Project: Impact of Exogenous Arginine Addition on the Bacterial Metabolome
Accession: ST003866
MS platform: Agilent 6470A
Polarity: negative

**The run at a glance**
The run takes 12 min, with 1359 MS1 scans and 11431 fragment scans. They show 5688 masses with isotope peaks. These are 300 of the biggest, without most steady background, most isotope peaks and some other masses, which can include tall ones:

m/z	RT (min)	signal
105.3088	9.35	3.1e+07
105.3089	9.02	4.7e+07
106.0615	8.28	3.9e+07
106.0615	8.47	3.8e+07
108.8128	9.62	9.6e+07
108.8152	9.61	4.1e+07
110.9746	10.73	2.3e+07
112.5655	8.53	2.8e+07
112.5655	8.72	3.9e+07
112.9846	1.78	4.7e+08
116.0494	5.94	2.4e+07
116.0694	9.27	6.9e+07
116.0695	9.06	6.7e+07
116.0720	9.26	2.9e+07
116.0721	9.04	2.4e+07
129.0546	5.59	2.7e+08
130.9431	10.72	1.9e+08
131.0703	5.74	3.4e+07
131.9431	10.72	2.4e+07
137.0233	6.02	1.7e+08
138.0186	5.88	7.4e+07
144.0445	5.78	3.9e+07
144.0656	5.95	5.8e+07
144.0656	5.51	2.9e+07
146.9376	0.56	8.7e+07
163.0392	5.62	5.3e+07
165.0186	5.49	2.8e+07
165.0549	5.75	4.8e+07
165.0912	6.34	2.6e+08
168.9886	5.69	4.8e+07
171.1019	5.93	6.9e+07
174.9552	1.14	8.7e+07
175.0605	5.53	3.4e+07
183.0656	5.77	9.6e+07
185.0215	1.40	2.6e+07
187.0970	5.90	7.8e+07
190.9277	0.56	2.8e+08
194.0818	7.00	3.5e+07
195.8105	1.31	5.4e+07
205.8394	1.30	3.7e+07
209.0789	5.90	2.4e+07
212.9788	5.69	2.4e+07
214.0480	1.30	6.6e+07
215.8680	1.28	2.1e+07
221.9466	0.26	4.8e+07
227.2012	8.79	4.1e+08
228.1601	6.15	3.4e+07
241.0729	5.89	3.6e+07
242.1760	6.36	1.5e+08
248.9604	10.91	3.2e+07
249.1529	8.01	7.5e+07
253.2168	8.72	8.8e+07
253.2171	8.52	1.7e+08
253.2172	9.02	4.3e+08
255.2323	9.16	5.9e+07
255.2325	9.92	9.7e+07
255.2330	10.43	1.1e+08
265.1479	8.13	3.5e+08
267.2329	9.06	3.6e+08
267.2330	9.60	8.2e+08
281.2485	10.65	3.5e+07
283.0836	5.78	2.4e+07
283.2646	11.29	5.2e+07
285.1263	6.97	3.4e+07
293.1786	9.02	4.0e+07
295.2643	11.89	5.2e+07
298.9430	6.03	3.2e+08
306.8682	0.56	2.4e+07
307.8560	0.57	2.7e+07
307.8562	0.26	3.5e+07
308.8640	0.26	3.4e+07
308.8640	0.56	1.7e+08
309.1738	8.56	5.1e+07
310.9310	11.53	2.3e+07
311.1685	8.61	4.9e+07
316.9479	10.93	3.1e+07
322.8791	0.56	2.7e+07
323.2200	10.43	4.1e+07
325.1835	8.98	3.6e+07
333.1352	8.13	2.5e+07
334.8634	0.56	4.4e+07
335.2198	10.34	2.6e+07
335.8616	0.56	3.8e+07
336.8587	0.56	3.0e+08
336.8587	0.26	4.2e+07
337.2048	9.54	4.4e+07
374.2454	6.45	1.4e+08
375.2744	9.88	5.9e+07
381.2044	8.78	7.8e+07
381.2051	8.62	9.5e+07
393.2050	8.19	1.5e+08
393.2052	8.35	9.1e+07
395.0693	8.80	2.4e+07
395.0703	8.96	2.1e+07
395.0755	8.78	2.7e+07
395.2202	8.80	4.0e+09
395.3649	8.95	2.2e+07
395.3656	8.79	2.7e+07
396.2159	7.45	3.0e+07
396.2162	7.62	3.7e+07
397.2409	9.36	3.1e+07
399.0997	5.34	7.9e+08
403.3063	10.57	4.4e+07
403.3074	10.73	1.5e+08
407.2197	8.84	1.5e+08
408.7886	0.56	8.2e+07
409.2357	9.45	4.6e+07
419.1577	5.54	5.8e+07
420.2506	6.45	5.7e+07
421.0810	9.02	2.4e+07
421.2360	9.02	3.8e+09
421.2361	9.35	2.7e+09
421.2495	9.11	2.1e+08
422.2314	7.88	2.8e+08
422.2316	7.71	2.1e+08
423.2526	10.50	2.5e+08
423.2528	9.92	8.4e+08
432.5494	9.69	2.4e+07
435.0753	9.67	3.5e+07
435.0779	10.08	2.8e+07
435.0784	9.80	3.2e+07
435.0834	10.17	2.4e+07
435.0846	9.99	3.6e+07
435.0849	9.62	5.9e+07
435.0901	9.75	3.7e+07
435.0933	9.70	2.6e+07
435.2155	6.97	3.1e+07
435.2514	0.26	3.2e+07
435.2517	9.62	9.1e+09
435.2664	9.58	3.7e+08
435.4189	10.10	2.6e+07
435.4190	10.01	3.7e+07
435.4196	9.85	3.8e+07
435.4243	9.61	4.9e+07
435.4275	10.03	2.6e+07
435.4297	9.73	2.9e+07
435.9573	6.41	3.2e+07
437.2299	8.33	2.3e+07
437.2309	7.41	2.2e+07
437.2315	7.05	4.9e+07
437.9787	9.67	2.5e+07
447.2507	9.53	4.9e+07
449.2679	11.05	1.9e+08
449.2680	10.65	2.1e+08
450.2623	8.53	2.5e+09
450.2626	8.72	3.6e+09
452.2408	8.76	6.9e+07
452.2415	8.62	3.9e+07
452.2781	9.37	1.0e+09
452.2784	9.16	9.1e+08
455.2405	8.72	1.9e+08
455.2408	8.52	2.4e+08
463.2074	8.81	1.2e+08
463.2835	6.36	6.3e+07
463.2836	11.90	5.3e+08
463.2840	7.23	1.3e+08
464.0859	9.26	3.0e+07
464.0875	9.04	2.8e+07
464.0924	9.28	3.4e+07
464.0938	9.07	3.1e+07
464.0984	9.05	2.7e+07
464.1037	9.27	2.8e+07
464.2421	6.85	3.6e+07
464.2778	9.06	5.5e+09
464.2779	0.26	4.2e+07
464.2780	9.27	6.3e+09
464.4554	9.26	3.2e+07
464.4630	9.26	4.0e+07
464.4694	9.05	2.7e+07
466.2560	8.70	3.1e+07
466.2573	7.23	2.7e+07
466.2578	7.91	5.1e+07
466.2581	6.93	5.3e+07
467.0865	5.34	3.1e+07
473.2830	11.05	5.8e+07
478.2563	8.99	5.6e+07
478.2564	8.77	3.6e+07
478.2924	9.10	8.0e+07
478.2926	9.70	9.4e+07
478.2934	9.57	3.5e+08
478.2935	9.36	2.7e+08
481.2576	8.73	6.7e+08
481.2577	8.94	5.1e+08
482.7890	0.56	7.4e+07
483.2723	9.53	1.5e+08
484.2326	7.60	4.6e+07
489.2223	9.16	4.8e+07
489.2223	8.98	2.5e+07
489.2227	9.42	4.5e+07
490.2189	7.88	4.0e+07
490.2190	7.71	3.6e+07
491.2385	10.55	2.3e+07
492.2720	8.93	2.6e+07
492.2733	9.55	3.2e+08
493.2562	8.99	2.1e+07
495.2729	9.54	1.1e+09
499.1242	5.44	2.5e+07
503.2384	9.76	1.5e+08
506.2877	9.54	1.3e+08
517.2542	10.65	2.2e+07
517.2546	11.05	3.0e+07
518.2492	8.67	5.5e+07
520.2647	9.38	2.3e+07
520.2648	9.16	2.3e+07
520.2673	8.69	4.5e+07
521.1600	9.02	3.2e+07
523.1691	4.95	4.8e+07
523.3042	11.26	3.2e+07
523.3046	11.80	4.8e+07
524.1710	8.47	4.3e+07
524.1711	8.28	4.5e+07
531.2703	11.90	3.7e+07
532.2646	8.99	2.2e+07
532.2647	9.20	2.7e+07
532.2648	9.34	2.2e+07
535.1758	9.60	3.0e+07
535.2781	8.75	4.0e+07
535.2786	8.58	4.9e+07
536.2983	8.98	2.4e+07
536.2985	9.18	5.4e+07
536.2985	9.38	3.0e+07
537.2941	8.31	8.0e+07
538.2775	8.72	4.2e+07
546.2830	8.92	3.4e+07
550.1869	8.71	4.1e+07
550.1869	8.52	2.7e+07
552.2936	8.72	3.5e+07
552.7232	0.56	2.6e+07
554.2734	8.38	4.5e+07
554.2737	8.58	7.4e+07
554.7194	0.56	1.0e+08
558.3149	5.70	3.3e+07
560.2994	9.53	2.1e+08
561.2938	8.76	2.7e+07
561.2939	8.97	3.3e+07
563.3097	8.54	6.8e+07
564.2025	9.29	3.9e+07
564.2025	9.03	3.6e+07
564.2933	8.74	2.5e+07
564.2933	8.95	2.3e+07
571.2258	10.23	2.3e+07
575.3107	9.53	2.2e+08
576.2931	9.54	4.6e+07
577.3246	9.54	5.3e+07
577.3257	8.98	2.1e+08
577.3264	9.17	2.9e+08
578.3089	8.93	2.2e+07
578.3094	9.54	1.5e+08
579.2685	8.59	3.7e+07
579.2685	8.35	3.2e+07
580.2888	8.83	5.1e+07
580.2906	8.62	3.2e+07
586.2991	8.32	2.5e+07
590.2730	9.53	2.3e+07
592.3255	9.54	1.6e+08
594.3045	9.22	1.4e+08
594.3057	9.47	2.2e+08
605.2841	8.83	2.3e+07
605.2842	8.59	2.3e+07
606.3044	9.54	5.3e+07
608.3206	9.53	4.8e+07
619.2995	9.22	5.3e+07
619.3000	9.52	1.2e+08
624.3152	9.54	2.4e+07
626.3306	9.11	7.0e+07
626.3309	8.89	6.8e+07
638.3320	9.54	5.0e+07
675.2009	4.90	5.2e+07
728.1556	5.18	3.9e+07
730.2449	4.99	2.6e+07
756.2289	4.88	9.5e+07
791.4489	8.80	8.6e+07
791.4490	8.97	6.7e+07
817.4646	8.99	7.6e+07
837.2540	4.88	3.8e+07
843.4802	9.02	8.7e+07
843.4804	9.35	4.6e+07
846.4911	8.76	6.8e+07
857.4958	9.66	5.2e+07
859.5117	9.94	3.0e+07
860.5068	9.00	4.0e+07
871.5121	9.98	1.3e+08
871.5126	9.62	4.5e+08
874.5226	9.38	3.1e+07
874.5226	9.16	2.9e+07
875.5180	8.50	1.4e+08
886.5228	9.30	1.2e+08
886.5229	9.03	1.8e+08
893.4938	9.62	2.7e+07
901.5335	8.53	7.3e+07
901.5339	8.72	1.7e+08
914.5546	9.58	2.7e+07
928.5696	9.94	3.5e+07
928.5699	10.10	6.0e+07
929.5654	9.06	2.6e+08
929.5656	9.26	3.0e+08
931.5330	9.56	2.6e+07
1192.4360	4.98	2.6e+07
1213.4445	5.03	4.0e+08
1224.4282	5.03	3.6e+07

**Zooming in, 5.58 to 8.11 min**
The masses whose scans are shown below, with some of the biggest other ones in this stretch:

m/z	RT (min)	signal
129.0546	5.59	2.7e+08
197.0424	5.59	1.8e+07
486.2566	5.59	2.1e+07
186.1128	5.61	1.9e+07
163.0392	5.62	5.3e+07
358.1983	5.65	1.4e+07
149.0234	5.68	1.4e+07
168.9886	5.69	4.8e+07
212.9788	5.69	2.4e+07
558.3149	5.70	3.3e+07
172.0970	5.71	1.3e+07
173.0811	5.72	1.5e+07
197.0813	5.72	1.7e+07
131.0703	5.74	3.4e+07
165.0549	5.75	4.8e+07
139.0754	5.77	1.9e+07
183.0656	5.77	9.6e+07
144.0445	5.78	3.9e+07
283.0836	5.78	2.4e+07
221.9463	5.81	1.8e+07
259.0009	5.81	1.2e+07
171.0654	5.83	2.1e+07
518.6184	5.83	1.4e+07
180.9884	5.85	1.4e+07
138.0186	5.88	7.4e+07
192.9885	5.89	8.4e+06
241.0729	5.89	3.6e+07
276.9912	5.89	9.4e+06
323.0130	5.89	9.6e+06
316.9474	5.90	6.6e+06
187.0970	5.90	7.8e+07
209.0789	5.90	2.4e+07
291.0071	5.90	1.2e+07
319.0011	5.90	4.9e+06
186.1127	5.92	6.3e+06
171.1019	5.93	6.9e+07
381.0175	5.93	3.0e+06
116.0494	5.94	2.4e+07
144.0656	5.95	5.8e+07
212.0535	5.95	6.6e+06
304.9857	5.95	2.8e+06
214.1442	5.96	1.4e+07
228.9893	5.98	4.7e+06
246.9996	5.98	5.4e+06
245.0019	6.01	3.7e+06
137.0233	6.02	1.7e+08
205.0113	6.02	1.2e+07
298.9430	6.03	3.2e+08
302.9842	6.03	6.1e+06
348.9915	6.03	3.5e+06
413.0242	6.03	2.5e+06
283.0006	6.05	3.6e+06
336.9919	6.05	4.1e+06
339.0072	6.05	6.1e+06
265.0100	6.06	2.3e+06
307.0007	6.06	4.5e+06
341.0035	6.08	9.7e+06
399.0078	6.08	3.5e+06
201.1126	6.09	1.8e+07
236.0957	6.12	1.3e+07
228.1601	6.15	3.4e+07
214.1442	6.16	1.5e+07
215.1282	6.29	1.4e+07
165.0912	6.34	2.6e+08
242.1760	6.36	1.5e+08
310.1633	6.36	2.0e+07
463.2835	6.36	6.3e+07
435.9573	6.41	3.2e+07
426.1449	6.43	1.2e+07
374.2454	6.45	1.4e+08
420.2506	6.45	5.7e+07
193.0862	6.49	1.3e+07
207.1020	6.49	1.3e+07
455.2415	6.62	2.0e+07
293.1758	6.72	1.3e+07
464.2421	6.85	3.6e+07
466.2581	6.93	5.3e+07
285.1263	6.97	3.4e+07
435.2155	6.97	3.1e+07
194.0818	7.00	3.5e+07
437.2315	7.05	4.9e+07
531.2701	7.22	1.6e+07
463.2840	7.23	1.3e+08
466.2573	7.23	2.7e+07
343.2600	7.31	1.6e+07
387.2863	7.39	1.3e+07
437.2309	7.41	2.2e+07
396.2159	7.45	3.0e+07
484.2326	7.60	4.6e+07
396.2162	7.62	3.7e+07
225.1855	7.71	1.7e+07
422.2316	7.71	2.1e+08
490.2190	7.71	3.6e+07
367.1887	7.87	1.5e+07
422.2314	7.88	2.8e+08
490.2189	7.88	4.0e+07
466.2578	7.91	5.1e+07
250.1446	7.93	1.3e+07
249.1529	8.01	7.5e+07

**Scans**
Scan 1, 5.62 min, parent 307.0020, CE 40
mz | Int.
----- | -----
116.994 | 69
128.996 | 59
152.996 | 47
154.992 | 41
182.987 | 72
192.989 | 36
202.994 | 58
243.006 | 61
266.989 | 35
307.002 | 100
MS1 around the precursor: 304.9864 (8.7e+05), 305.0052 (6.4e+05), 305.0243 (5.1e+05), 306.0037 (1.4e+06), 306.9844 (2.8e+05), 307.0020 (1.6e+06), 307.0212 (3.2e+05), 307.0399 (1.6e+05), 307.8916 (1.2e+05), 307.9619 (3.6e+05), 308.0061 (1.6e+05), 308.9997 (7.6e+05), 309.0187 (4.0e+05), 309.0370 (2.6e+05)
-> Possibly a dimer of the ion at 152.996.

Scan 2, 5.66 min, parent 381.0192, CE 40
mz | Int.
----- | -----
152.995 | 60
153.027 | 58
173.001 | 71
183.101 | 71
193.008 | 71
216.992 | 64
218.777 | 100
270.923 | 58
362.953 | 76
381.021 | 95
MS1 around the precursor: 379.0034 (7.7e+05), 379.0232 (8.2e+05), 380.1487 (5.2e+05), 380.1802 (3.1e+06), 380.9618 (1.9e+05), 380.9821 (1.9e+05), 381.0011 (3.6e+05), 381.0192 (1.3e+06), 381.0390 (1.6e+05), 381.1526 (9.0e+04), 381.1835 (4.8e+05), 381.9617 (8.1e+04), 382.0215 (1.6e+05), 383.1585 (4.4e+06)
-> Not annotated. The spectrum may be mixed.

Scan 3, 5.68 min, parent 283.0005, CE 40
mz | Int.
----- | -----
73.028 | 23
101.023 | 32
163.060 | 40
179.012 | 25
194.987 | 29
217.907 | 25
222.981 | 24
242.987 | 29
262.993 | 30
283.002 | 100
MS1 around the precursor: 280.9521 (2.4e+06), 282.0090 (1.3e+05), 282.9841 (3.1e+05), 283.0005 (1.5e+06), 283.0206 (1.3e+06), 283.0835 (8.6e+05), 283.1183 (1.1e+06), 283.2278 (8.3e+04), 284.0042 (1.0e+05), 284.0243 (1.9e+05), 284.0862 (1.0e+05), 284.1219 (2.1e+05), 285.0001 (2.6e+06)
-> Precursor loses HF to 262.993. The spectrum may be mixed.

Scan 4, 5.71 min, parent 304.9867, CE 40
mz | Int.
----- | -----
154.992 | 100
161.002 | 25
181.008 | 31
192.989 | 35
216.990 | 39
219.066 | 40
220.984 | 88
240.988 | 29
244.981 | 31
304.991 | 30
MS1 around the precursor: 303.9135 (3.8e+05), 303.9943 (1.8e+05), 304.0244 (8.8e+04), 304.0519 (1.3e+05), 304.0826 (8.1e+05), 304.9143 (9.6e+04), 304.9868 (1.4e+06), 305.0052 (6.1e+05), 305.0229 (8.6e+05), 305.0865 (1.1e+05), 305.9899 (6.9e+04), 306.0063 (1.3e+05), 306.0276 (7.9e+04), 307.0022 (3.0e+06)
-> No annotation. The spectrum may be mixed.

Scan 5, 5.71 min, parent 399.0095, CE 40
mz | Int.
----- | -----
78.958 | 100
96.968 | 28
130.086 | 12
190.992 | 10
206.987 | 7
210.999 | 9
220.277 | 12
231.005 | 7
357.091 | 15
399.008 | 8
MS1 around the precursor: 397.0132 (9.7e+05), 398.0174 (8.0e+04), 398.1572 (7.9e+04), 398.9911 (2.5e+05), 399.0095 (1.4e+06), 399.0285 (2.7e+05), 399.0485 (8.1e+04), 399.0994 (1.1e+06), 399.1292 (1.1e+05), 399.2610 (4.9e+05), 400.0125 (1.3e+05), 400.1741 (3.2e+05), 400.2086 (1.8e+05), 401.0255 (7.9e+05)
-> Ranked ion formulas (unconfirmed): C11H16N2O8PS2-, score 0.10. The spectrum may be mixed.

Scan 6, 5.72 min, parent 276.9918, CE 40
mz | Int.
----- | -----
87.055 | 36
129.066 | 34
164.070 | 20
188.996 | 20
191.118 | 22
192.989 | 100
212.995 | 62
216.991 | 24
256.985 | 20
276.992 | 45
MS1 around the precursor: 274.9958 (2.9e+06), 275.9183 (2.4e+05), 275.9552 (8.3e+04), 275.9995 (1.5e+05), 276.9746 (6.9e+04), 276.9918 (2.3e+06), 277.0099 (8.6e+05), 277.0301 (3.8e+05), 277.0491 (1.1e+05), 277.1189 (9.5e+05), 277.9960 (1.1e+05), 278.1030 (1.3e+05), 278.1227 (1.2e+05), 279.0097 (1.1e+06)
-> No confident match or formula. The spectrum may be mixed.

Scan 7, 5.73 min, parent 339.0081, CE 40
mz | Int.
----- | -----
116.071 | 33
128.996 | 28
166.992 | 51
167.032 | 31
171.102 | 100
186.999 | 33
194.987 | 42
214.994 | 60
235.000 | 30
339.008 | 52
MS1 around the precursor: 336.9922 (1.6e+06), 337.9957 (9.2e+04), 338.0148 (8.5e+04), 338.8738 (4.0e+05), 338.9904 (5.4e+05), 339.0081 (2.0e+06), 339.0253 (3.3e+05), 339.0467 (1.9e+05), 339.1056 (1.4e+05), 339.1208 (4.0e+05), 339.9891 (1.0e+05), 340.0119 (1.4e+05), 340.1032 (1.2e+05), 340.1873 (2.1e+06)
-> No confident match or formula.

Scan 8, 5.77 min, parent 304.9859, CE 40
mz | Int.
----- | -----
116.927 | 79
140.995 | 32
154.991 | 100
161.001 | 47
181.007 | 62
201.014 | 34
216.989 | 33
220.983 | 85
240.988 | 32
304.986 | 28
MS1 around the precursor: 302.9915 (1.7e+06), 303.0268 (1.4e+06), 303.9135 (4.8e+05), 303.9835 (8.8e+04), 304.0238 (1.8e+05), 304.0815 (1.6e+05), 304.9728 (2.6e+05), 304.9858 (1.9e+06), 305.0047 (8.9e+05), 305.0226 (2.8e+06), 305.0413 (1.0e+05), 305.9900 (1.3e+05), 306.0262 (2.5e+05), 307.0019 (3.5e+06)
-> Tentative composition C7H4F6NaO5-. Another ion of the same compound would help confirm this. The spectrum may be mixed.

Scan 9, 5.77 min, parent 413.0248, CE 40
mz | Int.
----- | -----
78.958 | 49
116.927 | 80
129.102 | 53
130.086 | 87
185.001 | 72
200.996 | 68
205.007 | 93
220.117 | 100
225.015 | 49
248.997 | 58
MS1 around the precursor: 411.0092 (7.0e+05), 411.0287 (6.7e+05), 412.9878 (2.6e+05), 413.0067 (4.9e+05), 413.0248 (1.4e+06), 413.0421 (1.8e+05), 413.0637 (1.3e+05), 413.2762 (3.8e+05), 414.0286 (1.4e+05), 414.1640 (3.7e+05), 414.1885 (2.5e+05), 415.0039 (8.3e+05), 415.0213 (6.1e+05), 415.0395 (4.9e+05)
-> Ranked ion formulas (unconfirmed): C12H18N2O8PS2-, score 0.26. The spectrum may be mixed.

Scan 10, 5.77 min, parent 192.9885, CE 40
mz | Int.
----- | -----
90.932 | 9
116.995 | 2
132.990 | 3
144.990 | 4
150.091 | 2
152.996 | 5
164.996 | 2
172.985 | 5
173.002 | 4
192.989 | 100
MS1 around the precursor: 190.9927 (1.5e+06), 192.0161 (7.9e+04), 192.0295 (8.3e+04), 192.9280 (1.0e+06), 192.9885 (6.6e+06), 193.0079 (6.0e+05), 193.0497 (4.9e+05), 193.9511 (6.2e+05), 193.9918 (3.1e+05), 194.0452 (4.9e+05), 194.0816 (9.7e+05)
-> Tentative composition C5F7-. Another ion of the same compound would help confirm this.

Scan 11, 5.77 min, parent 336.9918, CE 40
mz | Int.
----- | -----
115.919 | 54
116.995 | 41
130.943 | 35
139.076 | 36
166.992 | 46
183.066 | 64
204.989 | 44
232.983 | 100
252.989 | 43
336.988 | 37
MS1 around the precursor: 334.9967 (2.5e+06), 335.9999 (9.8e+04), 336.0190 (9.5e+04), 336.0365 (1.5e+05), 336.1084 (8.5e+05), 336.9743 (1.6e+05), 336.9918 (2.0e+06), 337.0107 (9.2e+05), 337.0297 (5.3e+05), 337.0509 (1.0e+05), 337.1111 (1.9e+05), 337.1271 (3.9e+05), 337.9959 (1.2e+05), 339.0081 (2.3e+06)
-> Tentative composition C8H5F7NaO5-. Another ion of the same compound would help confirm this. The spectrum may be mixed.

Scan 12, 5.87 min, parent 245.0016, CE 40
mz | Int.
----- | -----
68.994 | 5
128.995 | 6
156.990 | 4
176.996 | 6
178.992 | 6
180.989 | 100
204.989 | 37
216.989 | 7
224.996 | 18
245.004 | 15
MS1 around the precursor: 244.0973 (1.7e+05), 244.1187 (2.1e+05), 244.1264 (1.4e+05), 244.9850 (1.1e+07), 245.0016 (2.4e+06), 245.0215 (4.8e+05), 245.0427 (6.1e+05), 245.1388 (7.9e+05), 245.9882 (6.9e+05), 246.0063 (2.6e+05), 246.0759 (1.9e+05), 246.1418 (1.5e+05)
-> Composition C6H4F6NaO2-; not identified further. Another ion of the same compound would help confirm this.

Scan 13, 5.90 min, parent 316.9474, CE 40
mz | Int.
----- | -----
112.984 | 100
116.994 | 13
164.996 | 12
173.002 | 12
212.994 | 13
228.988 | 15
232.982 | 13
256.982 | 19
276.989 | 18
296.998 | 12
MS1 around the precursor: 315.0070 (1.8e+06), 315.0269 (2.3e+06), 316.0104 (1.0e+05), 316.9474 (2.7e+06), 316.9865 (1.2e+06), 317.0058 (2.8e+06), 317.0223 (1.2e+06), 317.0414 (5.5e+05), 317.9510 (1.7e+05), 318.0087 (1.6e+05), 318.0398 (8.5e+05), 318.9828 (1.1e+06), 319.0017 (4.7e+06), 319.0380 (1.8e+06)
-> Reads as salt cluster ion (C5HO6F6Na2-). A better scan would help confirm this. The spectrum may be mixed.

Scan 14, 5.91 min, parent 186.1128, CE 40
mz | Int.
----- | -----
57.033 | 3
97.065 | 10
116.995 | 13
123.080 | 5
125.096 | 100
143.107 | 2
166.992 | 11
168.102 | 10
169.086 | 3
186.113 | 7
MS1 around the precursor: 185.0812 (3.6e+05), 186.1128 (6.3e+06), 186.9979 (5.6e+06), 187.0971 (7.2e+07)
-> Composition C9H16NO3-; not identified further.

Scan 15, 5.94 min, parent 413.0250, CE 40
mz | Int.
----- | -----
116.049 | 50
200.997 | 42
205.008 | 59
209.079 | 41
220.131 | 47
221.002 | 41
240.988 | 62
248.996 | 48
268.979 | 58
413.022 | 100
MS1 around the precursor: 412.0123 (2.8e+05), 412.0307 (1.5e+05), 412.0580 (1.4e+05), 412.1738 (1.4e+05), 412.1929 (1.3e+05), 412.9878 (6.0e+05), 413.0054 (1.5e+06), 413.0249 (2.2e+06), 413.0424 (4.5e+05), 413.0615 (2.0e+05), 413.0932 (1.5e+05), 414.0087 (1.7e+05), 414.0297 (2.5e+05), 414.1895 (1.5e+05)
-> Ranked ion formulas (unconfirmed): C10H15N4O10P2-, score 0.21. The spectrum may be mixed.

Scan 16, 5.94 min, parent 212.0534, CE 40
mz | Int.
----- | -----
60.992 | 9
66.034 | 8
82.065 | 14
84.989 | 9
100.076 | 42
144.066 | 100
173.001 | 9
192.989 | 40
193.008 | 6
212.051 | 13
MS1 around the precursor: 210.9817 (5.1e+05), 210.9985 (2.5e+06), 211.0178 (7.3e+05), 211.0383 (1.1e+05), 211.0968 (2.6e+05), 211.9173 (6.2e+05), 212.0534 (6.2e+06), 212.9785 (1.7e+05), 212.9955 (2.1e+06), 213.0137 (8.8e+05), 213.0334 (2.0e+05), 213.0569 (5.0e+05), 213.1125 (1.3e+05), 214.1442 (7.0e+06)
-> C7H11NNaO5-; most likely C6H11NO3 as [M-H+HCOONa]-. No structure assigned. Another ion of the same compound would help confirm this.

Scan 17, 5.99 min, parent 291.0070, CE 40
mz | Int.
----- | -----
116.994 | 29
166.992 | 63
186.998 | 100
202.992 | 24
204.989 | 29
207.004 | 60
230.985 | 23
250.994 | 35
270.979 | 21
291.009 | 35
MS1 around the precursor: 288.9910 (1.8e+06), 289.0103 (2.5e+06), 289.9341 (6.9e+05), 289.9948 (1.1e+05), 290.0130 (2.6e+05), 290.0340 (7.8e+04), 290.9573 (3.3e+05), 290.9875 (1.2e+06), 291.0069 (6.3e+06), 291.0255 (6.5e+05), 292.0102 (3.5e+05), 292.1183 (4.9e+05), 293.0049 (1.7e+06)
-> Tentative composition C7H6F6NaO4-. Another ion of the same compound would help confirm this.

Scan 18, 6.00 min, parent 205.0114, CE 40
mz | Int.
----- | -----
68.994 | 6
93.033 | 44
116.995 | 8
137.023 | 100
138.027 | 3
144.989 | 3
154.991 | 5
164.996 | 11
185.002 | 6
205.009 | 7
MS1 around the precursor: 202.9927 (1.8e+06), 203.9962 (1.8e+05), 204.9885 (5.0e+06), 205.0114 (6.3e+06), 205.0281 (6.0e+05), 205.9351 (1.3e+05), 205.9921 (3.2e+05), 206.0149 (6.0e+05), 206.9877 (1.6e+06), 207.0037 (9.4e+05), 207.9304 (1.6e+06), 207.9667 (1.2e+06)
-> C8H6NaO5-; most likely C7H6O3 as [M-H+HCOONa]-. No structure assigned. Another ion of the same compound would help confirm this.

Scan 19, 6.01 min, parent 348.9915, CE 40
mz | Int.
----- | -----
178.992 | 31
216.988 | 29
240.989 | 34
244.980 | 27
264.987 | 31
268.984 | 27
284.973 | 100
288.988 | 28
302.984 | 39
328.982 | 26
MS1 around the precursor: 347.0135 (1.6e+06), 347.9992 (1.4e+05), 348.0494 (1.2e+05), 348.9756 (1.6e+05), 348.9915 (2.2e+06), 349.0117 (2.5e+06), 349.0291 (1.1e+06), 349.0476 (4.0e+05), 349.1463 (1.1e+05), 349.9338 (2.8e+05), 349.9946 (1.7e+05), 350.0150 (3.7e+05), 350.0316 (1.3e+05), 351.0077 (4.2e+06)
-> Precursor loses CH2O2 to 302.984, CH2O2 + H2O to 284.973. The spectrum may be mixed.

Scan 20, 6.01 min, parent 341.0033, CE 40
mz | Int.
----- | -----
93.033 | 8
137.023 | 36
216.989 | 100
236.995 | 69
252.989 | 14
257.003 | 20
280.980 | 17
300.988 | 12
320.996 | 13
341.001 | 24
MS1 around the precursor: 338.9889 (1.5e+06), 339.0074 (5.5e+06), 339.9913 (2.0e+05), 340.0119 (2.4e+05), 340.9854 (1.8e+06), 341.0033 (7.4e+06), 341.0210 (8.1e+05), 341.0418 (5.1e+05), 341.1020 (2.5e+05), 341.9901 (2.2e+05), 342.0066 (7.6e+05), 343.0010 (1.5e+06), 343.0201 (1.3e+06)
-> Precursor loses HF to 320.996, C2H4O2 to 280.980.

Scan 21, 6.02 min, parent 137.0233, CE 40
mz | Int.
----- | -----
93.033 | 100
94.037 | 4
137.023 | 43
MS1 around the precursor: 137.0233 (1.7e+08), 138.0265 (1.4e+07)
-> Comes out with scan 18, and the two masses fit one molecule, C7H6O3, as [M-H+HCOONa]- there and [M-H]- here. Tentatively Salicylic acid, O=C(O)c1ccccc1O (C7H6O3, [M-H]-).
Structure candidates for C7H6O3 [M-H]-, most likely first:
- 52% Salicylic acid, O=C(O)c1ccccc1O
- 18% 4-Hydroxybenzoic acid, O=C(O)c1ccc(O)cc1
- 5% O=C(O)C1=CC(=CO)C=C1
- 25% not listed

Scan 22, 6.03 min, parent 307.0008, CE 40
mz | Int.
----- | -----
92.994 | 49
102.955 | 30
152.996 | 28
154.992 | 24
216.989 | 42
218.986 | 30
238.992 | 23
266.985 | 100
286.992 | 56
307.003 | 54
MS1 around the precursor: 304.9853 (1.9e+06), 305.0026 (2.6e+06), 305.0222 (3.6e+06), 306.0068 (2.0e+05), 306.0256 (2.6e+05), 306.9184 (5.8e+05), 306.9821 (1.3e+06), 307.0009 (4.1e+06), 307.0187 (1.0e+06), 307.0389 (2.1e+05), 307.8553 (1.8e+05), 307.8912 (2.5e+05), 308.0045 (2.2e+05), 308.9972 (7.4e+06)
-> Precursor loses HF to 286.992.

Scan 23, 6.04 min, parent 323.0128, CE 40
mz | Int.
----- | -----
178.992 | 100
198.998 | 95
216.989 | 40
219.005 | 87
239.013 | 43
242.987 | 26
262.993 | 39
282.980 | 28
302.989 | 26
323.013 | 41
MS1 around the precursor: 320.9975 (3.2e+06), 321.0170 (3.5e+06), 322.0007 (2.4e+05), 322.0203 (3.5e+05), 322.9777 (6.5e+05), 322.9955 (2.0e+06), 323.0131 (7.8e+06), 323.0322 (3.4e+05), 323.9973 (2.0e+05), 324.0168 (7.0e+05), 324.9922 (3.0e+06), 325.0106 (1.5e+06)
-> Formula only (level 4): ion C8H11F3O8P-; adduct uncertain.

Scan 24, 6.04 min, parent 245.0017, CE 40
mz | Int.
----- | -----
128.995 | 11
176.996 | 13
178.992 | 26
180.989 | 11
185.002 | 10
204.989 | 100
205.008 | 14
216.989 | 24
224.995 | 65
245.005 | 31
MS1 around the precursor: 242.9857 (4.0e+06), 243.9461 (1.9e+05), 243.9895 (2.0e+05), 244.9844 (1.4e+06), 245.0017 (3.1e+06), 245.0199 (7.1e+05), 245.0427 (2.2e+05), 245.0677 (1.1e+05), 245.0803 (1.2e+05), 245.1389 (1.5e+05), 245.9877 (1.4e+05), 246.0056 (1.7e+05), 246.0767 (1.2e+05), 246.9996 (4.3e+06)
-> Composition C6H4F6NaO2-; not identified further. Another ion of the same compound would help confirm this.

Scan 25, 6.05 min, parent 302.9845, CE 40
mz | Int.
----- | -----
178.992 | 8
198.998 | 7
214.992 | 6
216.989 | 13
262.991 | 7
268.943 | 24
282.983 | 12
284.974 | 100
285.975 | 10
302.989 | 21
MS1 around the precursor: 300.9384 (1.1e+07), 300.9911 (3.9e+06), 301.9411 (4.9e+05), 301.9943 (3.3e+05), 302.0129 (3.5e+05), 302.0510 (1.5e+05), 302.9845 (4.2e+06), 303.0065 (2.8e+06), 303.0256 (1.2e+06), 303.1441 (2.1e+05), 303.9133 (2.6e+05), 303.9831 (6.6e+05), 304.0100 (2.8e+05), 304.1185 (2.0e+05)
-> Reads as metal adduct ion.

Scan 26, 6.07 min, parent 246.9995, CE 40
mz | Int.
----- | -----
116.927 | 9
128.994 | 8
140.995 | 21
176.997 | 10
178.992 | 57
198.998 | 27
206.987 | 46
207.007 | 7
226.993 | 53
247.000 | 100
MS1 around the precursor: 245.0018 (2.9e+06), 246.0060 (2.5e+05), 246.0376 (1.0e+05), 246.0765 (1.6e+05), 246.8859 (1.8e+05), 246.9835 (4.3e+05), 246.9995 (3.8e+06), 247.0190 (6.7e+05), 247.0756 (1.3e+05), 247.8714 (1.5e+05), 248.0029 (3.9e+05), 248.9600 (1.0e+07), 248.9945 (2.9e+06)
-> Fragment formulas: 226.993 C8HF6O-, 176.997 C7HF4O-. C8H2F7O-; most likely C8H3F7O as [M-H]-. No structure assigned.
Structure candidates for C8H3F7O [M-H]-, most likely first:
- 10% 4-fluoro-3,5-bis(trifluoromethyl)phenol, Oc1cc(C(F)(F)F)c(F)c(C(F)(F)F)c1
- 8% 2-fluoro-3,5-bis(trifluoromethyl)phenol, Oc1cc(C(F)(F)F)cc(C(F)(F)F)c1F
- 7% 3-fluoro-4,5-bis(trifluoromethyl)phenol, Oc1cc(F)c(C(F)(F)F)c(C(F)(F)F)c1
- 4% 2-fluoro-3,4-bis(trifluoromethyl)phenol, Oc1ccc(C(F)(F)F)c(C(F)(F)F)c1F
- 4% 3-fluoro-2,5-bis(trifluoromethyl)phenol, Oc1cc(C(F)(F)F)cc(F)c1C(F)(F)F
- 67% not listed

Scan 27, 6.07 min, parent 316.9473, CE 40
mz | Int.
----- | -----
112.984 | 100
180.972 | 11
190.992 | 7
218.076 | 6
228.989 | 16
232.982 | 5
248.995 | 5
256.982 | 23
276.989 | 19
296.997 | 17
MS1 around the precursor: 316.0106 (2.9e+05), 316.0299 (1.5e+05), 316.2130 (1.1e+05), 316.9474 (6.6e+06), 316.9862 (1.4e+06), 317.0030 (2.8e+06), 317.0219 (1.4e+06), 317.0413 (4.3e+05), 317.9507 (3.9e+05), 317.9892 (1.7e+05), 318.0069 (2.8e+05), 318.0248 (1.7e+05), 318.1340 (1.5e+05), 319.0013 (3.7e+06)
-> Reads as salt cluster ion (C5HO6F6Na2-).

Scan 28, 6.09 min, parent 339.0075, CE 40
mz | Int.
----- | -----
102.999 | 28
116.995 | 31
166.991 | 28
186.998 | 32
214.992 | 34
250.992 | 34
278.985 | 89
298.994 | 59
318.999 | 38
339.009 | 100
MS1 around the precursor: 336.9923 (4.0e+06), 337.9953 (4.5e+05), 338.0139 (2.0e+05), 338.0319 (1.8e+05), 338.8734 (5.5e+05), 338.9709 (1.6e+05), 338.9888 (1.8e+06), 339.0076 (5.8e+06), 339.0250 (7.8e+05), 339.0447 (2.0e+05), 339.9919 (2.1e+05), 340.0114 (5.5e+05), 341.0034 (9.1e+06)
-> Precursor loses HF to 318.999, C2H4O2 to 278.985.

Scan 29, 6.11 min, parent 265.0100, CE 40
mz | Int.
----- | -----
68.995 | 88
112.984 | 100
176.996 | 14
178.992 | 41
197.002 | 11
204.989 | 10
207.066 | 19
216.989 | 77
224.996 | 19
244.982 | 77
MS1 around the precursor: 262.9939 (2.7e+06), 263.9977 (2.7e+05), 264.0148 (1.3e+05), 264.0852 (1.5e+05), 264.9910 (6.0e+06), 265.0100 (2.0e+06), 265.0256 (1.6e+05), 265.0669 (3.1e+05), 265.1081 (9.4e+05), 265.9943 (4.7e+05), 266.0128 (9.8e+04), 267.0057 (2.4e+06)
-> Tentative composition C8H4F7O2-. Another ion of the same compound would help confirm this. The spectrum may be mixed.

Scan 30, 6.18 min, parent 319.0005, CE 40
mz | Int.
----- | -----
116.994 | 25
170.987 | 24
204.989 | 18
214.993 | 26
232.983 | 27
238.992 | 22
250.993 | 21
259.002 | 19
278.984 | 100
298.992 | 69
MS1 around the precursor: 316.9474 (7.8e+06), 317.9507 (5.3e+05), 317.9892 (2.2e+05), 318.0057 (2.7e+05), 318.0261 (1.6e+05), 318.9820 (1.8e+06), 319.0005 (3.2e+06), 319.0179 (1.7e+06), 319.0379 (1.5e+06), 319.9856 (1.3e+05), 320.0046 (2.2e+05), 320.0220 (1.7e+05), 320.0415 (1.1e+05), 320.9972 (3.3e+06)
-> Precursor loses HF to 298.992. The spectrum may be mixed.

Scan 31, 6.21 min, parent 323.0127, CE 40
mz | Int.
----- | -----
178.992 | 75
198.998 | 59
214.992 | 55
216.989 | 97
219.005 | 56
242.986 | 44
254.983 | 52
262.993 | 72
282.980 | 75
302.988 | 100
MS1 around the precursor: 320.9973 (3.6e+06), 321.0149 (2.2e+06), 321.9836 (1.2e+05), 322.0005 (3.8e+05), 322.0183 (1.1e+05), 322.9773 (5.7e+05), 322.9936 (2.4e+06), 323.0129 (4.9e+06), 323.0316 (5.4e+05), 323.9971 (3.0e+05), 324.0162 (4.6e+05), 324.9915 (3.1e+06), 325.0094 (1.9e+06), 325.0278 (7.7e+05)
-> Level 4: C8H11F3O8P-.

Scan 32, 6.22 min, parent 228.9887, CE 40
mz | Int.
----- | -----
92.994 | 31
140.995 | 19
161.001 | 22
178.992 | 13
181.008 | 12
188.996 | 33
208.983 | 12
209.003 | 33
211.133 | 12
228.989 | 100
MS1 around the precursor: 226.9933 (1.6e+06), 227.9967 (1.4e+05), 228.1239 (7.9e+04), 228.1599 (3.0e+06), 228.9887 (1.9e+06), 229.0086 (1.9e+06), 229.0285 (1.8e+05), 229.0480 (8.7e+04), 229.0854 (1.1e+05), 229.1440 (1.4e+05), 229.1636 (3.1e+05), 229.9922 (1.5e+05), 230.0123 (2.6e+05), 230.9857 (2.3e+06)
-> Composition C8F7-; not identified further. Another ion of the same compound would help confirm this. The spectrum may be mixed.

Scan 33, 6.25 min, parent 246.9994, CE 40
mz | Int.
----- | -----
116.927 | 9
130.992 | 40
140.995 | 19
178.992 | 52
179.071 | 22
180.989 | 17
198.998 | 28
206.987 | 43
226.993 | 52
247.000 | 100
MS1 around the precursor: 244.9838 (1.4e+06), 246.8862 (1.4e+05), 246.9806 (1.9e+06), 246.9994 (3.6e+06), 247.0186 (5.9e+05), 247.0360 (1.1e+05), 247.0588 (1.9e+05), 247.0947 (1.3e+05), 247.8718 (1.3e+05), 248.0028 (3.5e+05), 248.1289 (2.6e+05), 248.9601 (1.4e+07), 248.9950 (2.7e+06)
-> Assigned product ions: 226.993 C8HF6O-, 180.989 C4F7-. C8H2F7O-; most likely C8H3F7O as [M-H]-. No structure assigned.

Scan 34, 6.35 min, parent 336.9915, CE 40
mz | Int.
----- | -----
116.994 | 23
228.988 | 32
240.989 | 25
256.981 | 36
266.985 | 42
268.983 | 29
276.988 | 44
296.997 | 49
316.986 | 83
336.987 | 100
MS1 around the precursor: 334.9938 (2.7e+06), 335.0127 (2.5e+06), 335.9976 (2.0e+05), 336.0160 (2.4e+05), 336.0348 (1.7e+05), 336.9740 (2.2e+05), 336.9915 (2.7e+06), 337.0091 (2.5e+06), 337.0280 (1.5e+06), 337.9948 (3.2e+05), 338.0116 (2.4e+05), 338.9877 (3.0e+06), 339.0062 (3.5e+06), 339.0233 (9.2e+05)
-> Reads as metal adduct ion. The spectrum may be mixed.

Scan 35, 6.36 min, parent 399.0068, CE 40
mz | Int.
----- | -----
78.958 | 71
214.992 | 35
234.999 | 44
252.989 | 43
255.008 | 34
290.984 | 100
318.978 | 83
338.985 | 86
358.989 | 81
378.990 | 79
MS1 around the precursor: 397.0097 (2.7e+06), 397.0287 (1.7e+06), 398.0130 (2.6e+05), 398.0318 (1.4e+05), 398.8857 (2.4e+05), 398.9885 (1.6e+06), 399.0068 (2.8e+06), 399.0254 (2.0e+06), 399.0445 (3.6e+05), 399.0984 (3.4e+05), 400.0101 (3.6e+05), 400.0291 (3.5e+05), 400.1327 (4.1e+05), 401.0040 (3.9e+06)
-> Ranked ion formulas (unconfirmed): C11H16N2O8PS2-, score 0.09. Precursor loses C2H4O2 to 338.985. The spectrum may be mixed.

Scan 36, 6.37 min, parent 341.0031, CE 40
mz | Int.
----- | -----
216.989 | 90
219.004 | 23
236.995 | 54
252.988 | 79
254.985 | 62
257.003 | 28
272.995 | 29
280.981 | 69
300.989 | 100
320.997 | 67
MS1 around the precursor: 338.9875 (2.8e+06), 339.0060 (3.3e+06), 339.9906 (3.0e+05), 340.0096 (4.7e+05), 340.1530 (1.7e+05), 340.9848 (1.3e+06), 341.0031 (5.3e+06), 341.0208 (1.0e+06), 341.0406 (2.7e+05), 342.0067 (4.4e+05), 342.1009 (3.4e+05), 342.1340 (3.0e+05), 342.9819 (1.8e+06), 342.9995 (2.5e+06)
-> Precursor loses HF to 320.997, C2H4O2 to 280.981.

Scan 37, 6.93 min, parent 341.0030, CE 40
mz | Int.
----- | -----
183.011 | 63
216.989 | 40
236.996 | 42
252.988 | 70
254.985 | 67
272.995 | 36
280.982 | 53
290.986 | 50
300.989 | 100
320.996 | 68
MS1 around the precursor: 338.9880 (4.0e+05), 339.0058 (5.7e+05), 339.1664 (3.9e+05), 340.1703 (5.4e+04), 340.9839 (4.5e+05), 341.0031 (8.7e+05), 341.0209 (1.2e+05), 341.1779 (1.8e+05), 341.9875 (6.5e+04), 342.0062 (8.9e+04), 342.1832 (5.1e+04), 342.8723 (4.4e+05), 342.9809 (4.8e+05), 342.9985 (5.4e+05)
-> Precursor loses HF to 320.996, C2H4O2 to 280.982.

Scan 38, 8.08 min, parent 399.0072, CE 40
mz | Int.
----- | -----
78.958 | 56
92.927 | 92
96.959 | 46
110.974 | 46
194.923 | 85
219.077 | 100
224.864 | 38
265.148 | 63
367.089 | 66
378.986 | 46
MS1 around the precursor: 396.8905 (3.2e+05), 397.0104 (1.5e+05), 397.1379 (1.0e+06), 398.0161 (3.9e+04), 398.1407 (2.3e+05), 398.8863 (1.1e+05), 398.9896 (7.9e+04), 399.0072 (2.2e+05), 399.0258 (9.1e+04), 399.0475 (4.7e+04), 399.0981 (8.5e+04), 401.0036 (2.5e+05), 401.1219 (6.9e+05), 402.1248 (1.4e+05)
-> Reads as inorganic or metal-containing ion. The spectrum may be mixed.

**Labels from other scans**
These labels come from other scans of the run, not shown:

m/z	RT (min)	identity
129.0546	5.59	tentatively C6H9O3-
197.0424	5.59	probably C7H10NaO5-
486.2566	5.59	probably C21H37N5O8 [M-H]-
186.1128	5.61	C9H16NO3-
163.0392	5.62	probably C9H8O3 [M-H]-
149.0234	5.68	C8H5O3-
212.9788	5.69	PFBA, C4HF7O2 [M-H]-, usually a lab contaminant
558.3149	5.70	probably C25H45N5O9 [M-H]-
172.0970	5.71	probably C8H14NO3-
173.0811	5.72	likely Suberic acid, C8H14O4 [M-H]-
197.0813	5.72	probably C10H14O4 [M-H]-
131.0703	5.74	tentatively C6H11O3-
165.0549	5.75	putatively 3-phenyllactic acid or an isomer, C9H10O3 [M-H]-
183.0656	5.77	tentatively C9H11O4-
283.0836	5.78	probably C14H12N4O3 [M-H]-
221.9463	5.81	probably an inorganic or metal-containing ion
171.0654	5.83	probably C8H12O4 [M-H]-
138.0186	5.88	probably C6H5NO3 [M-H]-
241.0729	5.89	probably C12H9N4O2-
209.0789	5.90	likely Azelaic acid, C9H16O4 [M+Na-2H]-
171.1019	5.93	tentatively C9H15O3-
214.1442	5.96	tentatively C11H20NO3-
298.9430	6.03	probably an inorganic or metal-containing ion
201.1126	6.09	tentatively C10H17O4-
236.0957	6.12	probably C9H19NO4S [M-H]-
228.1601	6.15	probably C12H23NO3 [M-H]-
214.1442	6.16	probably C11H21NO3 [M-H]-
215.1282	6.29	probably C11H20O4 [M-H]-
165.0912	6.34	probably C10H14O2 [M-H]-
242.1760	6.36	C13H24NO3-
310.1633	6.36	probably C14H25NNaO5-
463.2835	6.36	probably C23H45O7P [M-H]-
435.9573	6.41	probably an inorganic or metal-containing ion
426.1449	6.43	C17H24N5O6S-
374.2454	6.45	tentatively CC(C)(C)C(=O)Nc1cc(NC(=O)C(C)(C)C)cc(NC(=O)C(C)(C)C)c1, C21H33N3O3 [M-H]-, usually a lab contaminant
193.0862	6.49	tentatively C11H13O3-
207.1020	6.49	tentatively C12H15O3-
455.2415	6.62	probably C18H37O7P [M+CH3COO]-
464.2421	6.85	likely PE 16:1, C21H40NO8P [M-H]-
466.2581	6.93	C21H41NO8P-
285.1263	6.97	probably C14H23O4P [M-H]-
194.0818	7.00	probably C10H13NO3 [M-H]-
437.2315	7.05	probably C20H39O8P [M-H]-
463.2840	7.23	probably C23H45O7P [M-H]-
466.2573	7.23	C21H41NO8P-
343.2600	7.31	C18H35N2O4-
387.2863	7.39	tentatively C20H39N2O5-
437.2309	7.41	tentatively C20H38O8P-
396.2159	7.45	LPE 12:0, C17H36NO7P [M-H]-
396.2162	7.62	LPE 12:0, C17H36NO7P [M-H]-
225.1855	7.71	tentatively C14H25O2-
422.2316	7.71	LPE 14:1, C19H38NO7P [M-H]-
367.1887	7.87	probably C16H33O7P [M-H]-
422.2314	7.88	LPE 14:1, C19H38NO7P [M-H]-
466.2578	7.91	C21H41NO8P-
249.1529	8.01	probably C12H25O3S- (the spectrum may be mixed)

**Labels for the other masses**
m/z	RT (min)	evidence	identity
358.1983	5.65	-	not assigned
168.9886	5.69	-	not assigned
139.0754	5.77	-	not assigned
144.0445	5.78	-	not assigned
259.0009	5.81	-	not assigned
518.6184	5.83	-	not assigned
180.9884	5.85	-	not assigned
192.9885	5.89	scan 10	tentatively C5F7-
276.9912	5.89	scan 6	not assigned
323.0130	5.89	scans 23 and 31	C8H11F3O8P-
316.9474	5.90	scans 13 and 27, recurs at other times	probably a salt cluster ion (perhaps background, or a peak's tail)
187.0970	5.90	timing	probably [M-H]- of the molecule that gives 209.0789 (likely Azelaic acid)
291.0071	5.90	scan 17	tentatively C7H6F6NaO4-
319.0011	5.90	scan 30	not assigned
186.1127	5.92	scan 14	C9H16NO3-
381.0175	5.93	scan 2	not assigned
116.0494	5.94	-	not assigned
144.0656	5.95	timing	probably [M-H]- of the molecule that gives 212.0535 (C6H11NO3)
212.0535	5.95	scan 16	probably C6H11NO3 [M-H+HCOONa]-
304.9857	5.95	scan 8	tentatively C7H4F6NaO5- (the spectrum may be mixed)
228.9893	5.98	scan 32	probably C8F7- (the spectrum may be mixed)
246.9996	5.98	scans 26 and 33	probably C8H3F7O [M-H]-
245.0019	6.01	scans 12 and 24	probably C6H4F6NaO2-
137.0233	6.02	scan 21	tentatively Salicylic acid, C7H6O3 [M-H]-
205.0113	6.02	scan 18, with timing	probably [M-H+HCOONa]- of the molecule that gives 137.0233 (tentatively Salicylic acid)
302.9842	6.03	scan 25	probably a metal adduct ion
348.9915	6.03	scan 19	not assigned
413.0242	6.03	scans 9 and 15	not assigned
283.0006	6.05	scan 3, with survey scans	probably an isotope peak of 281.0019
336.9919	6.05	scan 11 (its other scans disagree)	tentatively C8H5F7NaO5- (the spectrum may be mixed)
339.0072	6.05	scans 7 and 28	not assigned
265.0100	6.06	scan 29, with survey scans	probably an isotope peak of 263.0116, and not the ion that its scan alone suggests
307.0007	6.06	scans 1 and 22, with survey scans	probably an isotope peak of 305.0024
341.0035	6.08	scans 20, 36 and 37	not assigned
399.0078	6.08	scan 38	probably an inorganic or metal-containing ion
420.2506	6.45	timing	probably [M+HCOO]- of the molecule that gives 374.2454 (C21H33N3O3), usually a lab contaminant
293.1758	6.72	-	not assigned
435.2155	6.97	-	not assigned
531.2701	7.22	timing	probably [M-H+HCOONa]- of the molecule that gives 463.2840 (C23H45O7P)
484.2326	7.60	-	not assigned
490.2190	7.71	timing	probably [M-H+HCOONa]- of the molecule that gives 422.2316 (LPE 14:1)
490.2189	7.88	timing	probably [M-H+HCOONa]- of the molecule that gives 422.2314 (LPE 14:1)
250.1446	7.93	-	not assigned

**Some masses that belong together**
- At 5.90 min, 2 masses probably come from one molecule, likely Azelaic acid (C9H16O4): 209.0789 [M+Na-2H]- and 187.0970 [M-H]-.
- At 5.95 min, 2 masses probably come from one molecule, C6H11NO3: 212.0535 [M-H+HCOONa]- and 144.0656 [M-H]-.
- At 6.02 min, 2 masses probably come from one molecule, tentatively Salicylic acid (C7H6O3): 137.0233 [M-H]- and 205.0113 [M-H+HCOONa]-.
- At 6.45 min, 2 masses probably come from one molecule, tentatively CC(C)(C)C(=O)Nc1cc(NC(=O)C(C)(C)C)cc(NC(=O)C(C)(C)C)c1 (C21H33N3O3), usually a lab contaminant: 374.2454 [M-H]- and 420.2506 [M+HCOO]-.
- At 7.23 min, 2 masses probably come from one molecule, C23H45O7P: 463.2840 [M-H]- and 531.2701 [M-H+HCOONa]-.
- At 7.71 min, 2 masses probably come from one molecule, LPE 14:1 (C19H38NO7P): 422.2316 [M-H]- and 490.2190 [M-H+HCOONa]-.
- At 7.88 min, 2 masses probably come from one molecule, LPE 14:1 (C19H38NO7P): 422.2314 [M-H]- and 490.2189 [M-H+HCOONa]-.